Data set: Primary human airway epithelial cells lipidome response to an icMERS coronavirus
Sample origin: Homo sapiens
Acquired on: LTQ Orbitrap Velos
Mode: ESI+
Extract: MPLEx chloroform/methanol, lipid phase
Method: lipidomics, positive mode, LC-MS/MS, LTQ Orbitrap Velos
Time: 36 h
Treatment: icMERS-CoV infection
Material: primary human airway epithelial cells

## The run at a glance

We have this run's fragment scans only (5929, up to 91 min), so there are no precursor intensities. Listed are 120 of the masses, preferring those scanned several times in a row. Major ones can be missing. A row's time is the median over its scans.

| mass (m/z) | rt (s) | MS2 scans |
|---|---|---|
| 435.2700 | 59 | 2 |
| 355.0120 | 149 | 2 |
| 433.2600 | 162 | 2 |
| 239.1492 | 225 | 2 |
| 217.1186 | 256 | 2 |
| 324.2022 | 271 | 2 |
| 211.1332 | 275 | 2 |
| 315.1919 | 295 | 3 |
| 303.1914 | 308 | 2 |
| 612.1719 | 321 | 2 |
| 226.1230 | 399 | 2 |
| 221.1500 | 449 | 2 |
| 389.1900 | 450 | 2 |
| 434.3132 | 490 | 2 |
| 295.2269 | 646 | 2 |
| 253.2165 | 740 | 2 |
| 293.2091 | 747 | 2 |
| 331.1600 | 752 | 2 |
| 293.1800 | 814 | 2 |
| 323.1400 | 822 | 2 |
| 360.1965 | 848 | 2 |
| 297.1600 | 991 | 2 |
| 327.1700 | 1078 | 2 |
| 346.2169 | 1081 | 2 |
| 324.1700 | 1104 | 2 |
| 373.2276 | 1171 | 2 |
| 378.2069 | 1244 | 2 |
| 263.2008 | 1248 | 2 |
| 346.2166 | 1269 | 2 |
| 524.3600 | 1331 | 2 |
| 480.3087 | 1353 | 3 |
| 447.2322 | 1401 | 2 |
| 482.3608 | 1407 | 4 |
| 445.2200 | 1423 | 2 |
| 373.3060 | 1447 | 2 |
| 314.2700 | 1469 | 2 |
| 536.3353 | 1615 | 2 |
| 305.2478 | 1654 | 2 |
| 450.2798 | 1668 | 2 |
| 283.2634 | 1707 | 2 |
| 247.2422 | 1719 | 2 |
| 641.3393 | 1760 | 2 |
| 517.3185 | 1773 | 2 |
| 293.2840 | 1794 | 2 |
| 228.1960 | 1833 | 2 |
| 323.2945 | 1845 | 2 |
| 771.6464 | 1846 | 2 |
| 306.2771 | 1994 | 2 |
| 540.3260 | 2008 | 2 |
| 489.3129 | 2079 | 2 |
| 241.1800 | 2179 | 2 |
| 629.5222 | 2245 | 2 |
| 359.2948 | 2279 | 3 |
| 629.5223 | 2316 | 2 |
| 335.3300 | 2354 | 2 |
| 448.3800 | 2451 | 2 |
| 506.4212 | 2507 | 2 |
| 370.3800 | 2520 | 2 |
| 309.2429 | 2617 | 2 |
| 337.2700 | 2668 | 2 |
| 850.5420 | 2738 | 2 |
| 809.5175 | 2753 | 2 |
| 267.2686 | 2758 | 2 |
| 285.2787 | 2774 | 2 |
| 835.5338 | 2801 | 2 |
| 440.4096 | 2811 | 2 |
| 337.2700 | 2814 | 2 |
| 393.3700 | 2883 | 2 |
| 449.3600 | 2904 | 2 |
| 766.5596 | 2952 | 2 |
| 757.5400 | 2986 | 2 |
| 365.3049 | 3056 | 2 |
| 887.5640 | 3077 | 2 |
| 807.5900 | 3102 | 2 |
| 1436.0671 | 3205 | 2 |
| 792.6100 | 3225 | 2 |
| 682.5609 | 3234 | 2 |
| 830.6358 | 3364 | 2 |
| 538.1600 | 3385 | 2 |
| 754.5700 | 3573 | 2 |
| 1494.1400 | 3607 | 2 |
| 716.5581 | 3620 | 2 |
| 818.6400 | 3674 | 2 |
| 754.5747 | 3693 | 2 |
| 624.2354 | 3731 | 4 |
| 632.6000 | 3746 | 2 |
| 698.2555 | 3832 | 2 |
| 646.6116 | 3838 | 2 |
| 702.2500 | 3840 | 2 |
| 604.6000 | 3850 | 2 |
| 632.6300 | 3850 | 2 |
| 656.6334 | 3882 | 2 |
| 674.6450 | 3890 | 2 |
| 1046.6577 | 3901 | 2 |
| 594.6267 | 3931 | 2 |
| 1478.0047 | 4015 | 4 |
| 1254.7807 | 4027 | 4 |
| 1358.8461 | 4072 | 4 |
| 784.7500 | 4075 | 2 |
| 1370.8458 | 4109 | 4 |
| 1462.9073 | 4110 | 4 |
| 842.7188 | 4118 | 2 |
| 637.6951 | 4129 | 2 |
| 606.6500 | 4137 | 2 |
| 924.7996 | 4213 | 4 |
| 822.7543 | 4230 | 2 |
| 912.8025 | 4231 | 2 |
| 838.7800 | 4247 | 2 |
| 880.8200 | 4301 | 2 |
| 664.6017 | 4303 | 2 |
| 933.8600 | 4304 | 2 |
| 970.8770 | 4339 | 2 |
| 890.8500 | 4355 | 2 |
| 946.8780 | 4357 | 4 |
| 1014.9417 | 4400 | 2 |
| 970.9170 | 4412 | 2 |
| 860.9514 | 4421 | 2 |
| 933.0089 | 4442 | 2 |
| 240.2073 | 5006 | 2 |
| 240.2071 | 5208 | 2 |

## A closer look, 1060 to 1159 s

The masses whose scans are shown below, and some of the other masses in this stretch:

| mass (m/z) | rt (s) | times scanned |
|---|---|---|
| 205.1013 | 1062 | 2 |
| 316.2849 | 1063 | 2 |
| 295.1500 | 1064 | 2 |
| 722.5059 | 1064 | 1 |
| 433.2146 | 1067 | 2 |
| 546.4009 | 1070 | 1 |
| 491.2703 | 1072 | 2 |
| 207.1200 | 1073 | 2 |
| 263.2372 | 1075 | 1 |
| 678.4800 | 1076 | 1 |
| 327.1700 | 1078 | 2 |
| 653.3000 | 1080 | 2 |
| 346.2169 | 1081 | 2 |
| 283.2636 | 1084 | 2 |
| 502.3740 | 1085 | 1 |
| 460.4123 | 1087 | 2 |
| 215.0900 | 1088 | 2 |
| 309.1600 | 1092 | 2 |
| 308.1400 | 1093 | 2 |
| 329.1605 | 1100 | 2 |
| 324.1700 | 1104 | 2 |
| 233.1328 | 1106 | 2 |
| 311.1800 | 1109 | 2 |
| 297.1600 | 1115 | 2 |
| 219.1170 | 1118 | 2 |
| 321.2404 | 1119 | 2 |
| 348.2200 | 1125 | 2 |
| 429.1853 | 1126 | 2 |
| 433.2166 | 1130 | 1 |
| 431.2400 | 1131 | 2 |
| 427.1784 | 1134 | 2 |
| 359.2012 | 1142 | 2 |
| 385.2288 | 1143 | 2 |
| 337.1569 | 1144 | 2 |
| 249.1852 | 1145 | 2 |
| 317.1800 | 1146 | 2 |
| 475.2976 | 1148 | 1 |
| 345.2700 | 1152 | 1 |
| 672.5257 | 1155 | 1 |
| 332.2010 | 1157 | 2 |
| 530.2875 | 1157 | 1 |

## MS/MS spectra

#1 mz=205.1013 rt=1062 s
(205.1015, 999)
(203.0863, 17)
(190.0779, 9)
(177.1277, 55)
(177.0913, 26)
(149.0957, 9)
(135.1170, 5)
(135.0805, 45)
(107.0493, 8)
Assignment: Ion formula probably C16H13+. Another ion of the same compound would help confirm this.

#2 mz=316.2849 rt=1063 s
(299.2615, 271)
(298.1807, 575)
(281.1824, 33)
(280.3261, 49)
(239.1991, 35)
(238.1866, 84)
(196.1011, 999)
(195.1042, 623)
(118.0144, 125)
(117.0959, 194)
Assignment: Ion formula probably C18H38NO3+. Some main peaks are unassigned, so the spectrum may be mixed.

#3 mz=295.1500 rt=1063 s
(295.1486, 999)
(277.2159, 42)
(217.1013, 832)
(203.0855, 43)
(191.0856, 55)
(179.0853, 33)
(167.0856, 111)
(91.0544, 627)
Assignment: Ion formula probably C23H19+. (p = 0.69).
Annotated peaks:
91.0544 C7H7+
167.0856 C13H11+ (C10H8 lost)
191.0856 C15H11+ (C8H8 lost)
203.0855 C16H11+ (C7H8 lost)
217.1013 C17H13+ (C6H6 lost)
295.1486 C23H19+ (precursor)

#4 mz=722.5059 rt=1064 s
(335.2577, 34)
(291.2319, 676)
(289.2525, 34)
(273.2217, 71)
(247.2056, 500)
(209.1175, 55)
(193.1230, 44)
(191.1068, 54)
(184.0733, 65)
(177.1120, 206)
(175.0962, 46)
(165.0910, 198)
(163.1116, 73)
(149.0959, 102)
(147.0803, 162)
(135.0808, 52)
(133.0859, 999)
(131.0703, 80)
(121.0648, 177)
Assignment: Tentatively CCCCCCCCCc1ccc(OCCOCCOCCOCCOCCOCCOCCOCCOCCOCCOCCO)cc1 or a related isomer (C37H68O12, [M+NH4]+). (p = 0.53). Class: Phenol ethers.
Candidates for C37H68O12 [M+NH4]+, with the chance of each:
CCCCCCCCCc1ccc(OCCOCCOCCOCCOCCOCCOCCOCCOCCOCCOCCO)cc1 22%
CCCCCCC(C)(C)c1ccc(OCCOCCOCCOCCOCCOCCOCCOCCOCCOCCOCCO)cc1 5%
CCC(C)CCC(CC)c1ccc(OCCOCCOCCOCCOCCOCCOCCOCCOCCOCCOCCO)cc1 5%
CCCCCC(C)(CC)c1ccc(OCCOCCOCCOCCOCCOCCOCCOCCOCCOCCOCCO)cc1 4%
none of these 64%
Annotated peaks:
121.0648 C8H9O+
131.0703 C6H11O3+
133.0859 C6H13O3+
135.0808 C9H11O+
147.0803 C10H11O+
149.0959 C10H13O+
163.1116 C11H15O+
165.0910 C10H13O2+
175.0962 C8H15O4+
177.1120 C8H17O4+
191.1068 C12H15O2+
193.1230 C12H17O2+
209.1175 C12H17O3+
247.2056 C17H27O+
273.2217 C19H29O+
291.2319 C19H31O2+

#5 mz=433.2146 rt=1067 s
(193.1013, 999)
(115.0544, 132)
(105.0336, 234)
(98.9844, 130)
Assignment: Low-mass fragments fit 115.0544 C9H7+. Formula candidates: C24H34O5P+ 0.18. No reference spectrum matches.

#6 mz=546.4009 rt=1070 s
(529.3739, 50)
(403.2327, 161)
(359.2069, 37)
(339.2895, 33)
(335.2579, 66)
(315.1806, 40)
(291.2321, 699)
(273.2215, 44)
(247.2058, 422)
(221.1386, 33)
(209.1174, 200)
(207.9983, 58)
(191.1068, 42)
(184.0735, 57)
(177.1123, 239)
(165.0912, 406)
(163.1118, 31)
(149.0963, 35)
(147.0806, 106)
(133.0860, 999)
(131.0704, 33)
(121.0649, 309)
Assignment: Tentatively CCCCCCCCCc1ccc(OCCOCCOCCOCCOCCOCCOCCO)cc1 or a related isomer (C29H52O8, [M+NH4]+). (p = 0.51).
Candidates for C29H52O8 [M+NH4]+, with the chance of each:
CCCCCCCCCc1ccc(OCCOCCOCCOCCOCCOCCOCCO)cc1 13%
CCCCCCC(C)(C)c1ccc(OCCOCCOCCOCCOCCOCCOCCO)cc1 13%
none of these 74%
Annotated peaks:
121.0649 C8H9O+
147.0806 C10H11O+
165.0912 C10H13O2+
191.1068 C12H15O2+
209.1174 C12H17O3+
247.2058 C17H27O+
273.2215 C19H29O+
291.2321 C19H31O2+
403.2327 C20H35O8+ (C9H21N lost)
529.3739 C29H53O8+ (NH3 lost)

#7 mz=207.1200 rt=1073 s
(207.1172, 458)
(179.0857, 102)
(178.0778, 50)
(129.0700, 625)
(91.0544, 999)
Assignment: Formula candidates: C13H19S+ 0.58. If C13H19S+: fragment formulas: 129.0700 C10H9+, 91.0544 C7H7+. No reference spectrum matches.

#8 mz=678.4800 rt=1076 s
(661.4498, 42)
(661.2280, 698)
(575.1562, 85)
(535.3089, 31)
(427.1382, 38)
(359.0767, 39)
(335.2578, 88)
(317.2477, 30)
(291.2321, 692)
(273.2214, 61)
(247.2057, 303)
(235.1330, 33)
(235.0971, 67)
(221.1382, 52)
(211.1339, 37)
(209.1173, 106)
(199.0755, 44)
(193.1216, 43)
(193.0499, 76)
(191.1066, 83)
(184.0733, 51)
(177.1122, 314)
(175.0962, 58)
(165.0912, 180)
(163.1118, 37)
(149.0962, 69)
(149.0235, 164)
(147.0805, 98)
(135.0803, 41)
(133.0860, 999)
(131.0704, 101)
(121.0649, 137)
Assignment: Tentatively CCCCCCCCCc1ccc(OCCOCCOCCOCCOCCOCCOCCOCCOCCOCCO)cc1 or a related isomer (C35H64O11, [M+NH4]+). (p = 0.52). Class: Phenol ethers.
Candidates for C35H64O11 [M+NH4]+, with the chance of each:
CCCCCCCCCc1ccc(OCCOCCOCCOCCOCCOCCOCCOCCOCCOCCO)cc1 18%
CC(C)CC(C)CC(C)c1ccc(OCCOCCOCCOCCOCCOCCOCCOCCOCCOCCO)cc1 6%
CCC(C)CCC(CC)c1ccc(OCCOCCOCCOCCOCCOCCOCCOCCOCCOCCO)cc1 6%
CCCCCCC(C)(C)c1ccc(OCCOCCOCCOCCOCCOCCOCCOCCOCCOCCO)cc1 4%
CC(C)CCCCCCc1ccc(OCCOCCOCCOCCOCCOCCOCCOCCOCCOCCO)cc1 3%
none of these 63%
Annotated peaks:
121.0649 C8H9O+
131.0704 C6H11O3+
133.0860 C6H13O3+
135.0803 C9H11O+
147.0805 C10H11O+
149.0235 C8H5O3+
149.0962 C10H13O+
165.0912 C10H13O2+
175.0962 C8H15O4+
177.1122 C8H17O4+
191.1066 C12H15O2+
193.0499 C10H9O4+
193.1216 C12H17O2+
199.0755 C13H11O2+
209.1173 C12H17O3+
221.1382 C10H21O5+
235.0971 C13H15O4+
247.2057 C17H27O+
273.2214 C19H29O+
291.2321 C19H31O2+
335.2578 C21H35O3+
661.4498 C35H65O11+ (NH3 lost)

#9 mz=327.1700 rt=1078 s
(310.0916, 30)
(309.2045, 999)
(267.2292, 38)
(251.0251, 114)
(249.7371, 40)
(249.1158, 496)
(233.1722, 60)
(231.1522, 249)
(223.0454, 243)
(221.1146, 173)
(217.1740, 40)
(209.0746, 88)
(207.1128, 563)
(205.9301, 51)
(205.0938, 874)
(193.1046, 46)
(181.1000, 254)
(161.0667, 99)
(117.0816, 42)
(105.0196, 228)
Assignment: Ion formula probably C19H23N2O3+. Some main peaks are unassigned, so the spectrum may be mixed.

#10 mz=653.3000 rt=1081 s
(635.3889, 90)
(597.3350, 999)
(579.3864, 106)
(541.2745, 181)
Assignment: Formula candidates: C35H51KO7P+ 0.11. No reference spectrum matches.

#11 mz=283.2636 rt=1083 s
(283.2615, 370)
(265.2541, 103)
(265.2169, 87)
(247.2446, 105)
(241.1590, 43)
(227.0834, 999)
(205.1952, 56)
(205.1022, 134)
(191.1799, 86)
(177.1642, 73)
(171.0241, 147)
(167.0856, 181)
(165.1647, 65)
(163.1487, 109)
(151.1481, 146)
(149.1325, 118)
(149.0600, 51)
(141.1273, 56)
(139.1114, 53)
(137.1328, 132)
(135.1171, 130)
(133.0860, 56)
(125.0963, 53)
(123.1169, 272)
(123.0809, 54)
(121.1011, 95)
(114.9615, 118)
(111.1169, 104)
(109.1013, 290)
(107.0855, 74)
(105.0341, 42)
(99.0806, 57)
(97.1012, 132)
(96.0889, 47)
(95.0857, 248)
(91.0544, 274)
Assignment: Likely formula C18H34O2 ([M+H]+, ion C18H35O2+). (p = 0.74).
Annotated peaks:
91.0544 C7H7+
95.0857 C7H11+ (C11H24O2 lost)
97.1012 C7H13+ (C11H22O2 lost)
99.0806 C6H11O+ (C12H24O lost)
107.0855 C8H11+
109.1013 C8H13+ (C10H22O2 lost)
111.1169 C8H15+ (C10H20O2 lost)
121.1011 C9H13+
123.0809 C8H11O+
123.1169 C9H15+ (C9H20O2 lost)
125.0963 C8H13O+ (C10H22O lost)
135.1171 C10H15+
137.1328 C10H17+ (C8H18O2 lost)
139.1114 C9H15O+ (C9H20O lost)
141.1273 C9H17O+ (C9H18O lost)
149.1325 C11H17+
151.1481 C11H19+ (C7H16O2 lost)
165.1647 C12H21+ (C6H14O2 lost)
205.1952 C15H25+
265.2541 C18H33O+ (H2O lost)
283.2615 C18H35O2+ (precursor)

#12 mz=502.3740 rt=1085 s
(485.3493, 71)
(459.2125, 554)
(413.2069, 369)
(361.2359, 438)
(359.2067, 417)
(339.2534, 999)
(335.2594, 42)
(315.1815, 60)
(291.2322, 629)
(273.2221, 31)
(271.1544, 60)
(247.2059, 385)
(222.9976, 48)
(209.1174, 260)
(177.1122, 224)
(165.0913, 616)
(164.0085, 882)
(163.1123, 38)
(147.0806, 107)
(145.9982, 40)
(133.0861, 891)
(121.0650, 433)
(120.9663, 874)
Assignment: Tentatively CCCCCCCCCc1ccc(OCCOCCOCCOCCOCCOCCO)cc1 or a related isomer (C27H48O7, [M+NH4]+). (p = 0.50).
Candidates for C27H48O7 [M+NH4]+, with the chance of each:
CCCCCCCCCc1ccc(OCCOCCOCCOCCOCCOCCO)cc1 22%
CCCCCCC(C)(C)c1ccc(OCCOCCOCCOCCOCCOCCO)cc1 10%
none of these 68%
Annotated peaks:
121.0650 C8H9O+
147.0806 C10H11O+
165.0913 C10H13O2+
209.1174 C12H17O3+
247.2059 C17H27O+
271.1544 C14H23O5+
315.1815 C16H27O6+ (C11H25NO lost)
339.2534 C20H35O4+ (C7H17NO3 lost)
359.2067 C18H31O7+ (C9H21N lost)
485.3493 C27H49O7+ (NH3 lost)

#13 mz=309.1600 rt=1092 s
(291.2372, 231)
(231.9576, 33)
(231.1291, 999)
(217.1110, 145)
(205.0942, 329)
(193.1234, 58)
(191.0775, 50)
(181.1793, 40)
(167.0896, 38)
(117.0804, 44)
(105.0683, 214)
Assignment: Ion formula probably C19H21N2O2+. Some main peaks are unassigned, so the spectrum may be mixed.

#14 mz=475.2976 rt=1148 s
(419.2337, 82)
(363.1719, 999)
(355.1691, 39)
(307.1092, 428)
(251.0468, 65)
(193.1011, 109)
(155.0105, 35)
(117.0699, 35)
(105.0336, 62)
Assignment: Likely formula C28H43O4P ([M+H]+, ion C28H44O4P+). (p = 0.96). Class: Organic phosphoric acids and derivatives.
Candidates for C28H43O4P [M+H]+, with the chance of each:
bis(2,4-ditert-butylphenyl) hydrogen phosphate, CC(C)(C)c1ccc(OP(=O)(O)Oc2ccc(C(C)(C)C)cc2C(C)(C)C)c(C(C)(C)C)c1 35%
none of these 65%
Annotated peaks:
105.0336 C7H5O+
193.1011 C15H13+
251.0468 C12H12O4P+
307.1092 C16H20O4P+ (C12H24 lost)
363.1719 C20H28O4P+ (C8H16 lost)
419.2337 C24H36O4P+ (C4H8 lost)

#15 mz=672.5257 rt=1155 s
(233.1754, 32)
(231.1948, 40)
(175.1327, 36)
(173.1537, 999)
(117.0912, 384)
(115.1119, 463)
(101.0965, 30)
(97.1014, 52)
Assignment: Likely formula C34H70O11 ([M+NH4]+, ion C34H74NO11+). (p = 0.95). Class: Organooxygen compounds.
Candidates for C34H70O11 [M+NH4]+, with the chance of each:
CCCCOC(C)COC(C)COC(C)COC(C)COC(C)COC(C)COC(C)COC(C)COC(C)COC(C)CO 15%
CCCCOCC(C)OCC(C)OCC(C)OCC(C)OCC(C)OCC(C)OCC(C)OCC(C)OCC(C)OCC(C)O (in silico) 12%
none of these 73%
Annotated peaks:
97.1014 C7H13+
115.1119 C7H15O+
117.0912 C6H13O2+
173.1537 C10H21O2+
231.1948 C13H27O3+

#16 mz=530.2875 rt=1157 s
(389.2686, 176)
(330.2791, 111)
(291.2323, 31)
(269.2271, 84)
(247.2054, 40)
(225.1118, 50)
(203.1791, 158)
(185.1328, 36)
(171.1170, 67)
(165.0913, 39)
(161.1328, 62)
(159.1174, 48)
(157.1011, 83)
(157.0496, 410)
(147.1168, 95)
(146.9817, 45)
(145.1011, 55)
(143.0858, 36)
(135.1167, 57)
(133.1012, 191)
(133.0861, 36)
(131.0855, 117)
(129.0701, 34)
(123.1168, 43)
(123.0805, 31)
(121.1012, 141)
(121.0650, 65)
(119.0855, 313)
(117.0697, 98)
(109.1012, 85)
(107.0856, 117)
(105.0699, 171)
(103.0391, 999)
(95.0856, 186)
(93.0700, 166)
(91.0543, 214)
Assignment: Likely formula C26H44NO8P ([M+H]+, ion C26H45NO8P+). (p = 0.97). Class: Glycerophospholipids.
Candidates for C26H44NO8P [M+H]+, with the chance of each:
CCCCCC=CCC=CCC=CCC=CCCCC(=O)OCC(COP(=O)(O)OCCN)OC=O (in silico) 7%
CCCCCC=CCC=CCC=CCC=CCCCC(=O)OC(COC=O)COP(=O)(O)OCCN (in silico) 6%
none of these 87%
Annotated peaks:
91.0543 C7H7+
93.0700 C7H9+
95.0856 C7H11+
103.0391 C4H7O3+
105.0699 C8H9+
107.0856 C8H11+
109.1012 C8H13+
117.0697 C9H9+
119.0855 C9H11+
121.0650 C8H9O+
121.1012 C9H13+
123.1168 C9H15+
131.0855 C10H11+
133.1012 C10H13+
135.1167 C10H15+
145.1011 C11H13+
147.1168 C11H15+
157.0496 C7H9O4+
157.1011 C12H13+
159.1174 C12H15+
161.1328 C12H17+
171.1170 C13H15+
203.1791 C15H23+
225.1118 C12H17O4+
247.2054 C17H27O+
269.2271 C20H29+
330.2791 C22H36NO+
389.2686 C24H37O4+ (C2H8NO4P lost)

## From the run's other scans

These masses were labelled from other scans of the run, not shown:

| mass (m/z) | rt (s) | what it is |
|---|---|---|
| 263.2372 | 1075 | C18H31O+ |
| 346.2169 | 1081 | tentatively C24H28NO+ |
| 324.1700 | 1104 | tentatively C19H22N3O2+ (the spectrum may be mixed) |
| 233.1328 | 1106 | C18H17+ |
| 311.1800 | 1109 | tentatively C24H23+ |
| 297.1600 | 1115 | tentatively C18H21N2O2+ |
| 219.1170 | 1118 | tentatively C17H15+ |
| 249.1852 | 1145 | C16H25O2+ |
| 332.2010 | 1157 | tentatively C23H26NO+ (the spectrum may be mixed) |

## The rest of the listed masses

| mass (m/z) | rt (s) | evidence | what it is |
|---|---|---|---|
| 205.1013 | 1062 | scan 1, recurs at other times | tentatively C16H13+ (perhaps background, or a peak's tail) |
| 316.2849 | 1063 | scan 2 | tentatively C18H38NO3+ (the spectrum may be mixed) |
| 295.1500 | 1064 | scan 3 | tentatively C23H19+ |
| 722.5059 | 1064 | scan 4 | tentatively CCCCCCCCCc1ccc(OCCOCCOCCOCCOCCOCCOCCOCCOCCOCCOCCO)cc1 or an isomer, C37H68O12 [M+NH4]+, usually a lab contaminant |
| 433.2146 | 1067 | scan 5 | unlabelled |
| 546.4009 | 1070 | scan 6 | tentatively CCCCCCCCCc1ccc(OCCOCCOCCOCCOCCOCCOCCO)cc1 or an isomer, C29H52O8 [M+NH4]+, usually a lab contaminant |
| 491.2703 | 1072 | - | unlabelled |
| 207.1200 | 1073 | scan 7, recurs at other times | unlabelled (perhaps background, or a peak's tail) |
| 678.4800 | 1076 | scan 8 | tentatively CCCCCCCCCc1ccc(OCCOCCOCCOCCOCCOCCOCCOCCOCCOCCO)cc1 or an isomer, C35H64O11 [M+NH4]+, usually a lab contaminant |
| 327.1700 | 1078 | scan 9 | tentatively C19H23N2O3+ (the spectrum may be mixed) |
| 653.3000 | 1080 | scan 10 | unlabelled |
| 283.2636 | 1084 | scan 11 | probably C18H34O2 [M+H]+ |
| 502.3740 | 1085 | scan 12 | tentatively CCCCCCCCCc1ccc(OCCOCCOCCOCCOCCOCCO)cc1 or an isomer, C27H48O7 [M+NH4]+, usually a lab contaminant |
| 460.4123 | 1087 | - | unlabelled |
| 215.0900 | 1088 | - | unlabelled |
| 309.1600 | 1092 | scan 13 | tentatively C19H21N2O2+ (the spectrum may be mixed) |
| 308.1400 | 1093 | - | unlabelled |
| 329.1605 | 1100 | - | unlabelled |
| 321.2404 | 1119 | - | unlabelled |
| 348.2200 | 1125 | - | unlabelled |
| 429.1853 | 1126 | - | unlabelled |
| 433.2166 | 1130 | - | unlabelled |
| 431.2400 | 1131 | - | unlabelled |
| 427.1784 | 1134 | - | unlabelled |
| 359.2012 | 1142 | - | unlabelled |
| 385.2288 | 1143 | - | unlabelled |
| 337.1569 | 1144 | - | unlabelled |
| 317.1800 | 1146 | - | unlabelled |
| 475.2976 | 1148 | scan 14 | probably C28H43O4P [M+H]+ |
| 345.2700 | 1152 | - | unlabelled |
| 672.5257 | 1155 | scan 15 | probably C34H70O11 [M+NH4]+ |
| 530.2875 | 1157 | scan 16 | probably C26H44NO8P [M+H]+ |